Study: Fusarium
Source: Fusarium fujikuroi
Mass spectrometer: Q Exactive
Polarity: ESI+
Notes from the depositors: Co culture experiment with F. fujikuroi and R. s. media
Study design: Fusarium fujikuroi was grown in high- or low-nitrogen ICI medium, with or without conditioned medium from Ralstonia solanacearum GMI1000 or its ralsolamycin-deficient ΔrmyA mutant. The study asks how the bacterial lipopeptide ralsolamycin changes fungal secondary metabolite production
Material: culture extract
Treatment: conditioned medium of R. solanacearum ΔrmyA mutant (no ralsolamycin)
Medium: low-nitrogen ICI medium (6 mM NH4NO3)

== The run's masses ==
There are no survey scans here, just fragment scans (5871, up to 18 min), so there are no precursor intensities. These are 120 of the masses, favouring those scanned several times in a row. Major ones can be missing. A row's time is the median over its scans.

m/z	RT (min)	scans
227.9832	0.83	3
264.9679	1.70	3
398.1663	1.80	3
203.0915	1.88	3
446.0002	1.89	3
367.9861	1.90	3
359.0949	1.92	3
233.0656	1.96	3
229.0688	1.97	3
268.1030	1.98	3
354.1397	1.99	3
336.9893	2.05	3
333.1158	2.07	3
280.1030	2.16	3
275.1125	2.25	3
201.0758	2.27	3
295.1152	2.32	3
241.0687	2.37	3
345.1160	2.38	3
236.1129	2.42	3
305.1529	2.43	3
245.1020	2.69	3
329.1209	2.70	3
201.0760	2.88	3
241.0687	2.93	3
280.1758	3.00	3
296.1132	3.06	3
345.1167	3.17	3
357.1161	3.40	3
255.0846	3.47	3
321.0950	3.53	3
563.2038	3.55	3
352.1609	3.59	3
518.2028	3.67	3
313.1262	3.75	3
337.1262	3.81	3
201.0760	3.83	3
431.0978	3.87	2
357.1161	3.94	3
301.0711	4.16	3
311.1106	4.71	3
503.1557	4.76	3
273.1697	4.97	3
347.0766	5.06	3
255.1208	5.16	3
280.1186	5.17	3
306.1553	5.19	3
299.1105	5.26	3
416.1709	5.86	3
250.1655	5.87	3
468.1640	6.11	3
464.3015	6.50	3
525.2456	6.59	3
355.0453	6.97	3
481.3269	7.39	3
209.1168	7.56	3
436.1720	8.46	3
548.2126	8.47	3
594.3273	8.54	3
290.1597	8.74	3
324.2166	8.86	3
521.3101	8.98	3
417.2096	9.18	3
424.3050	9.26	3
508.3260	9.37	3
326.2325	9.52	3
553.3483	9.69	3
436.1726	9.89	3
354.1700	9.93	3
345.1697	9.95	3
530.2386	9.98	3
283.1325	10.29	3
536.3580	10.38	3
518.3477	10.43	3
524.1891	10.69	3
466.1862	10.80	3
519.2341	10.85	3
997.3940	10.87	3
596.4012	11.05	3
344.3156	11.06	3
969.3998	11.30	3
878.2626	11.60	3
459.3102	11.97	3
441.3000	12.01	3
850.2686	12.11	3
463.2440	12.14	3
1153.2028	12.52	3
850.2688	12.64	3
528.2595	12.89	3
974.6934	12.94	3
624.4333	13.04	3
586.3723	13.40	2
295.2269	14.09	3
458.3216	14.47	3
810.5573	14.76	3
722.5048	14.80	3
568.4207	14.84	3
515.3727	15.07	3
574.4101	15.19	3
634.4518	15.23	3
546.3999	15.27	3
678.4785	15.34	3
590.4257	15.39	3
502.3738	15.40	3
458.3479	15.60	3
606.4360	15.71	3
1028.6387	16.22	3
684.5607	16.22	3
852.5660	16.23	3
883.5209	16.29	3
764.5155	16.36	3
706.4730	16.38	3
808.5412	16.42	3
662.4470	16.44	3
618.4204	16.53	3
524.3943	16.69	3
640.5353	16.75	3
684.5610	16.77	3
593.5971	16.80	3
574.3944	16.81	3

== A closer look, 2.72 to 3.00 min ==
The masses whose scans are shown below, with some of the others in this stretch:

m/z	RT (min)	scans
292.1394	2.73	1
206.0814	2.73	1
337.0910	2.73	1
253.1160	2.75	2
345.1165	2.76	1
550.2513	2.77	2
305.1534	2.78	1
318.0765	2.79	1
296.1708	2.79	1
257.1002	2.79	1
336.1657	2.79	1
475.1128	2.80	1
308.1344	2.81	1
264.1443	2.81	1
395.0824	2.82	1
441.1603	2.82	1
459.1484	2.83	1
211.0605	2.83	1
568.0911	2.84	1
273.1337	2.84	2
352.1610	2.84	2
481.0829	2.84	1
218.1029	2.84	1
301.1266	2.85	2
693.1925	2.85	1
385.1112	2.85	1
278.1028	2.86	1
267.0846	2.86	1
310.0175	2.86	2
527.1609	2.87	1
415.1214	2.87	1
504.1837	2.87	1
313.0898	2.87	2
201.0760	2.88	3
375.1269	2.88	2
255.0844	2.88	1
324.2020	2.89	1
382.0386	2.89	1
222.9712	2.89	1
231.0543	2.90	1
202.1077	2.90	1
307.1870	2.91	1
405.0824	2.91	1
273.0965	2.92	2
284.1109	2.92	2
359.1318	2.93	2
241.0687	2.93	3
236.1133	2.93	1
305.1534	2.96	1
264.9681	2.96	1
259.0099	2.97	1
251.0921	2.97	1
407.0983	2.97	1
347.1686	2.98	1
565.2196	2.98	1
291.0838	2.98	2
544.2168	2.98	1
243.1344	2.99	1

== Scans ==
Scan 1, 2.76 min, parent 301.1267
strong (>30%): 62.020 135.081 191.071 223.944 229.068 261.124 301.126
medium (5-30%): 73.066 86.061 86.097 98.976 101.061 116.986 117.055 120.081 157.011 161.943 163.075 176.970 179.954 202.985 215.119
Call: By mass alone: 135.081 C9H11O+, 120.081 C8H10N+, 117.055 C5H9O3+, 101.061 C5H9O2+, 86.097 C5H12N+, 86.061 C4H8NO+, 73.066 C4H9O+.

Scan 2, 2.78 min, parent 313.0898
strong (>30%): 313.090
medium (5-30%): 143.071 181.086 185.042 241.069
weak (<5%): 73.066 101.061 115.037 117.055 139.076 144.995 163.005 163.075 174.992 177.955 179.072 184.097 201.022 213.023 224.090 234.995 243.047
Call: Likely formula C12H18O8 ([M+Na]+, ion C12H18NaO8+). This ion alone may not settle the call.
Peaks: 73.066: C4H9O+ | 101.061: C5H9O2+ | 115.037: C3H8NaO3+ | 117.055: C5H9O3+ | 139.076: C8H11O2+ | 143.071: C7H11O3+ | 163.075: C10H11O2+ | 179.072: C10H11O3+ | 181.086: C10H13O3+ | 185.042: C6H10NaO5+ | 241.069: C9H14NaO6+ loss of C3H4O2 | 313.090: C12H18NaO8+ precursor

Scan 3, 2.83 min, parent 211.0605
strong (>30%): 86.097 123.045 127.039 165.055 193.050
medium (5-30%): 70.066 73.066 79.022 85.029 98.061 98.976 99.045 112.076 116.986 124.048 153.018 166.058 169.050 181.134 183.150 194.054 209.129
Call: Losses from the precursor: H2O to 193.050, C2H2O to 169.050, CH2O2 to 165.055. By mass alone: 127.039 C6H7O3+, 123.045 C7H7O2+, 99.045 C5H7O2+, 85.029 C4H5O2+, 73.066 C4H9O+.

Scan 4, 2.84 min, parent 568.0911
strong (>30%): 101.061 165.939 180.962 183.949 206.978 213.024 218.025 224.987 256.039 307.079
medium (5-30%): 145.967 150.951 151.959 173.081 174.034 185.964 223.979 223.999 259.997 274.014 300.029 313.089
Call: By mass alone: 101.061 C5H9O2+.

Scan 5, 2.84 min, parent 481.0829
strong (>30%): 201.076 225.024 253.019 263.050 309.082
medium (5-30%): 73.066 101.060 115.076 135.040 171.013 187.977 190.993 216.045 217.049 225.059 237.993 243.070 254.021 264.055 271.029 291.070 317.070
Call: By mass alone: 115.076 C6H11O2+, 101.060 C5H9O2+.

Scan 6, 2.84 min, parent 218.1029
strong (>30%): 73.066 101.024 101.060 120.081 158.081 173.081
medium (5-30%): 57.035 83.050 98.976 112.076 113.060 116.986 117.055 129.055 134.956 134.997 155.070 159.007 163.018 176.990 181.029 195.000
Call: Ion formula probably C9H16NO5+. The call may need more than this one scan.
Peaks: 57.035: C3H5O+ | 73.066: C4H9O+ | 83.050: C5H7O+ | 101.024: C4H5O3+ | 101.060: C5H9O2+ | 112.076: C6H10NO+ | 113.060: C6H9O2+ | 117.055: C5H9O3+ | 120.081: C8H10N+ | 129.055: C6H9O3+ loss of C3H7NO2 | 155.070: C8H11O3+ loss of CH5NO2 | 158.081: C7H12NO3+ loss of C2H4O2 | 173.081: C8H13O4+ loss of CH3NO

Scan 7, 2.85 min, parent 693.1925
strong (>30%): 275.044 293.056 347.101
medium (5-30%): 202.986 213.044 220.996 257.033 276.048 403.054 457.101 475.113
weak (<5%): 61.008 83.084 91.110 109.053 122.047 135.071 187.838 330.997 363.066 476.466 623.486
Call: Tentative formulas, best first: C34H33N2O14+, score 0.08.

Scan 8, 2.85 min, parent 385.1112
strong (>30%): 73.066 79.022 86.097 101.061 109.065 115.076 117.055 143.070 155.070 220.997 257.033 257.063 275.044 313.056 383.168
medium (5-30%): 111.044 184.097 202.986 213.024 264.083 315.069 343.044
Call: By mass alone: 117.055 C5H9O3+, 115.076 C6H11O2+, 111.044 C6H7O2+, 109.065 C7H9O+, 101.061 C5H9O2+, 86.097 C5H12N+, 73.066 C4H9O+. Tentative formulas, best first: C11H22N4O9P+, score 0.17.

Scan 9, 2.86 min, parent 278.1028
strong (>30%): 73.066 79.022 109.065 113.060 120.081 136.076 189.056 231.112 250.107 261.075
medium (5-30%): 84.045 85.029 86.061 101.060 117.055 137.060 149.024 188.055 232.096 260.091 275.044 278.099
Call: Likely formula C14H15NO5 ([M+H]+, ion C14H16NO5+). This scan alone may not settle the call.
Peaks: 73.066: C4H9O+ | 84.045: C4H6NO+ | 85.029: C4H5O2+ | 86.061: C4H8NO+ | 101.060: C5H9O2+ | 109.065: C7H9O+ | 113.060: C6H9O2+ | 117.055: C5H9O3+ | 120.081: C8H10N+ | 136.076: C8H10NO+ | 137.060: C8H9O2+ | 149.024: C8H5O3+ | 188.055: C7H10NO5+ loss of C7H6 | 189.056: C11H9O3+ loss of C3H7NO2 | 250.107: C13H16NO4+ loss of CO

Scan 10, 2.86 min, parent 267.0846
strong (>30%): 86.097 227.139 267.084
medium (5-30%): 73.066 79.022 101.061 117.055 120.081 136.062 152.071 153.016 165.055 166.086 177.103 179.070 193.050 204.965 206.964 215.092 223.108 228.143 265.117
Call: By mass alone: 136.062 C5H6N5+, 120.081 C8H10N+, 117.055 C5H9O3+, 101.061 C5H9O2+, 86.097 C5H12N+, 73.066 C4H9O+.

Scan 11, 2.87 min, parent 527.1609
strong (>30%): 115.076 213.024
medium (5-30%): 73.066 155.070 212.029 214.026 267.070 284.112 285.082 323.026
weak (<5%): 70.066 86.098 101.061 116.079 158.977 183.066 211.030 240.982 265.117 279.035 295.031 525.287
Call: Ion formula probably C27H29Cl2N4O3+.
Peaks: 73.066: C4H9O+ | 115.076: C6H11O2+ | 213.024: C11H11Cl2+ | 267.070: C16H12ClN2+ | 285.082: C15H19Cl2O+ | 323.026: C16H13Cl2O3+

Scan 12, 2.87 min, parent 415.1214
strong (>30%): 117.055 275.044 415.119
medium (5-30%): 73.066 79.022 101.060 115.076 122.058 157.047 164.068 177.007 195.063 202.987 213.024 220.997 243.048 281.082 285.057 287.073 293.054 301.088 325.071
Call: By mass alone: 117.055 C5H9O3+, 115.076 C6H11O2+, 101.060 C5H9O2+, 73.066 C4H9O+.

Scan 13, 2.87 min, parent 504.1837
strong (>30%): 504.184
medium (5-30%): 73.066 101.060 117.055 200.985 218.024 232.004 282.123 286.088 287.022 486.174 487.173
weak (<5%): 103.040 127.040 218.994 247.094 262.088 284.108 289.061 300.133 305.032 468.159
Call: Losses from the precursor: H2O to 486.174. By mass alone: 127.040 C6H7O3+, 117.055 C5H9O3+, 103.040 C4H7O3+, 101.060 C5H9O2+.

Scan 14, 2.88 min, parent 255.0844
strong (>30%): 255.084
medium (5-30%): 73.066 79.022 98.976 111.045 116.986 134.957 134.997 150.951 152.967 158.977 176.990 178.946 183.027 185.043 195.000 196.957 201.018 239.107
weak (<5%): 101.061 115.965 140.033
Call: Ion formula probably C10H16NaO6+. This ion alone may not settle the call. Some main peaks are unassigned, so the spectrum may be mixed.

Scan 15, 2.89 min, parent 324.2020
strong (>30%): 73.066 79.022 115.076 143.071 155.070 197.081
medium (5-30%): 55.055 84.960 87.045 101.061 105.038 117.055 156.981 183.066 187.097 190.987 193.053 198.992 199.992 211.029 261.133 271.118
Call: Ion formula probably C14H30NO7+. The call may need more than this one scan.

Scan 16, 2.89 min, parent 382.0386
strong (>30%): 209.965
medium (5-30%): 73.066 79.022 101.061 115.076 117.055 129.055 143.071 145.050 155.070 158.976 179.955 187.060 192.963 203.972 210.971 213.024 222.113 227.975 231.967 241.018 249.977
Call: By mass alone: 129.055 C6H9O3+, 117.055 C5H9O3+, 115.076 C6H11O2+, 101.061 C5H9O2+, 73.066 C4H9O+.

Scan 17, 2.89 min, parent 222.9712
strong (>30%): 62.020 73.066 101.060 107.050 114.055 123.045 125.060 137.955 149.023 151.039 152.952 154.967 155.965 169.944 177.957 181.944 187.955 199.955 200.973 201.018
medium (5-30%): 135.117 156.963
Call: Unassigned.

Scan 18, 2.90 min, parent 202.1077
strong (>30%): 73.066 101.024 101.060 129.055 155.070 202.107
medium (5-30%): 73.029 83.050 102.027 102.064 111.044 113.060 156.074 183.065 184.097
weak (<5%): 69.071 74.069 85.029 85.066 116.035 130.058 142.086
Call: The ion is best explained as C9H16NO4+.
Peaks: 73.029: C3H5O2+ | 73.066: C4H9O+ | 83.050: C5H7O+ | 85.066: C5H9O+ | 101.024: C4H5O3+ | 101.060: C5H9O2+ | 111.044: C6H7O2+ loss of C3H9NO2 | 113.060: C6H9O2+ loss of C3H7NO2 | 129.055: C6H9O3+ loss of C3H7NO | 155.070: C8H11O3+ loss of CH5NO | 184.097: C9H14NO3+ loss of H2O | 202.107: C9H16NO4+ precursor

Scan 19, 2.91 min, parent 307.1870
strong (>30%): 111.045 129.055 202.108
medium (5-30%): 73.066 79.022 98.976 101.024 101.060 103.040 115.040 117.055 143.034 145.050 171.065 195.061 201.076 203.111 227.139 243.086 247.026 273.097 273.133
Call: By mass alone: 129.055 C6H9O3+, 117.055 C5H9O3+, 115.040 C5H7O3+, 111.045 C6H7O2+, 103.040 C4H7O3+, 101.060 C5H9O2+, 101.024 C4H5O3+, 73.066 C4H9O+. Tentative formulas, best first: C13H27N2O6+, score 0.16.

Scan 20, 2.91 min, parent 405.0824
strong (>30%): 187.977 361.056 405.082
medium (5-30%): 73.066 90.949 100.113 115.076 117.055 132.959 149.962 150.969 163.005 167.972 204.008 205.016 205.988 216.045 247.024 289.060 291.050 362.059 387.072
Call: By mass alone: 117.055 C5H9O3+, 115.076 C6H11O2+, 100.113 C6H14N+.

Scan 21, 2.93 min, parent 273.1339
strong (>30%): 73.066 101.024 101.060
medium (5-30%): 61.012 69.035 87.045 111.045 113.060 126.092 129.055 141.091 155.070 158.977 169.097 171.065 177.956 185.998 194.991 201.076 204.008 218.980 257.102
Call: Losses from the precursor: C5H8O4 to 141.091. By mass alone: 129.055 C6H9O3+, 126.092 C7H12NO+, 113.060 C6H9O2+, 111.045 C6H7O2+, 101.060 C5H9O2+, 101.024 C4H5O3+, 87.045 C4H7O2+, 73.066 C4H9O+.

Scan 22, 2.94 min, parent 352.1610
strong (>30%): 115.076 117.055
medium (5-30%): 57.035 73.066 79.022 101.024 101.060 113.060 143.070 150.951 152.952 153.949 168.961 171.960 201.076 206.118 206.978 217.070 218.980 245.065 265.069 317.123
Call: By mass alone: 117.055 C5H9O3+, 115.076 C6H11O2+, 113.060 C6H9O2+, 101.060 C5H9O2+, 101.024 C4H5O3+. Tentative formulas, best first: C14H26NO9+, score 0.14.

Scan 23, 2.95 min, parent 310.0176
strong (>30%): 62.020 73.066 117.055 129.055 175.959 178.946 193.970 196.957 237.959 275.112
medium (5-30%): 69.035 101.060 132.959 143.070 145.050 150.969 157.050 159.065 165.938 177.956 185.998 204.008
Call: By mass alone: 101.060 C5H9O2+, 73.066 C4H9O+.

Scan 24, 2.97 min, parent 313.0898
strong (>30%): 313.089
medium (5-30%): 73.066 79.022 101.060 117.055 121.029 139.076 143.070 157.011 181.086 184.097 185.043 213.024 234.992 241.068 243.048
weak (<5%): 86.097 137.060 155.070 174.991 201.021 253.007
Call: By mass alone: 117.055 C5H9O3+, 101.060 C5H9O2+, 86.097 C5H12N+, 73.066 C4H9O+.

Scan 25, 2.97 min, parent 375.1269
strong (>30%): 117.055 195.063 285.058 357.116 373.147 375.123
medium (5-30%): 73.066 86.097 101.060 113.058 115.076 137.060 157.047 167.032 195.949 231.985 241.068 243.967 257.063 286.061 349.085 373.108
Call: Losses from the precursor: C6H12O6 to 195.063. By mass alone: 117.055 C5H9O3+, 115.076 C6H11O2+, 101.060 C5H9O2+, 86.097 C5H12N+, 73.066 C4H9O+.

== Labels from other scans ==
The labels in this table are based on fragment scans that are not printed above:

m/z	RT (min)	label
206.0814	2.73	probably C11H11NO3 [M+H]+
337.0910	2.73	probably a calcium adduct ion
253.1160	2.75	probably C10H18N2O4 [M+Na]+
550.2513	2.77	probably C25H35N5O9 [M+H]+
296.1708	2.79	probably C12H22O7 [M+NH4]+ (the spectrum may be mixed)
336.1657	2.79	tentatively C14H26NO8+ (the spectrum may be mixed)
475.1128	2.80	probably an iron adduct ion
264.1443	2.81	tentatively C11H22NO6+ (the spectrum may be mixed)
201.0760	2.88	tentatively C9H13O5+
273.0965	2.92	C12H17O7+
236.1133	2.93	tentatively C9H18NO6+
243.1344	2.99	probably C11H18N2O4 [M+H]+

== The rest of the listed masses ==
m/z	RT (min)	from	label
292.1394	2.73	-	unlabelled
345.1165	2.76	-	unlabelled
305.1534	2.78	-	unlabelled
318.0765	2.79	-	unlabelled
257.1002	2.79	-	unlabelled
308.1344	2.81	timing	probably [M+NH4]+ of the molecule that gives 313.0898 (C12H18O8)
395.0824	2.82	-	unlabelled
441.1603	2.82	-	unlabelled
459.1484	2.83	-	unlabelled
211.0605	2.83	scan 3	unlabelled
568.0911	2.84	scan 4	unlabelled
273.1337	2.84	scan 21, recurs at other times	unlabelled (perhaps background, or a peak's tail)
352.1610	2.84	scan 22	unlabelled
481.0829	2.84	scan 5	unlabelled
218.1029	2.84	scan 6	tentatively C9H16NO5+
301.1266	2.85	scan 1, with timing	probably [M+Na]+ of the molecule that gives 296.1708 (C12H22O7)
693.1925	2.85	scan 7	unlabelled
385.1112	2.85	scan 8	unlabelled
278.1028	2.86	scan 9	probably C14H15NO5 [M+H]+
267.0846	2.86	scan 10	unlabelled
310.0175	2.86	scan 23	unlabelled
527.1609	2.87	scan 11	tentatively C27H29Cl2N4O3+
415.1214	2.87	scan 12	unlabelled
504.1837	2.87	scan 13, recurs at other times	unlabelled (perhaps background, or a peak's tail)
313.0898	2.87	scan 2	probably C12H18O8 [M+Na]+
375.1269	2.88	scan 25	unlabelled
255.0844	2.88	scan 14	tentatively C10H16NaO6+ (the spectrum may be mixed)
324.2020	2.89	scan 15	tentatively C14H30NO7+
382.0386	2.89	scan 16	unlabelled
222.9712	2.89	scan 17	unlabelled
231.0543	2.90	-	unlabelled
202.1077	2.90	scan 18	C9H16NO4+
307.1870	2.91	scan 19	unlabelled
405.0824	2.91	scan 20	unlabelled
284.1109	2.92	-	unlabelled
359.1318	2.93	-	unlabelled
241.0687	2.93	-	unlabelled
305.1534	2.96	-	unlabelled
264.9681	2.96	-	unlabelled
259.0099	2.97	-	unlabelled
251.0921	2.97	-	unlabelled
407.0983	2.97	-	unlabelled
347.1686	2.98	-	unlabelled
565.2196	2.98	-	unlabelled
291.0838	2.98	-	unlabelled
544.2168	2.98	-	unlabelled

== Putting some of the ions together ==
- At 2.79 min, 2 masses probably come from one molecule, C12H22O7: 296.1708 [M+NH4]+ and 301.1266 [M+Na]+.
- At 2.87 min, 2 masses probably come from one molecule, C12H18O8: 313.0898 [M+Na]+ and 308.1344 [M+NH4]+.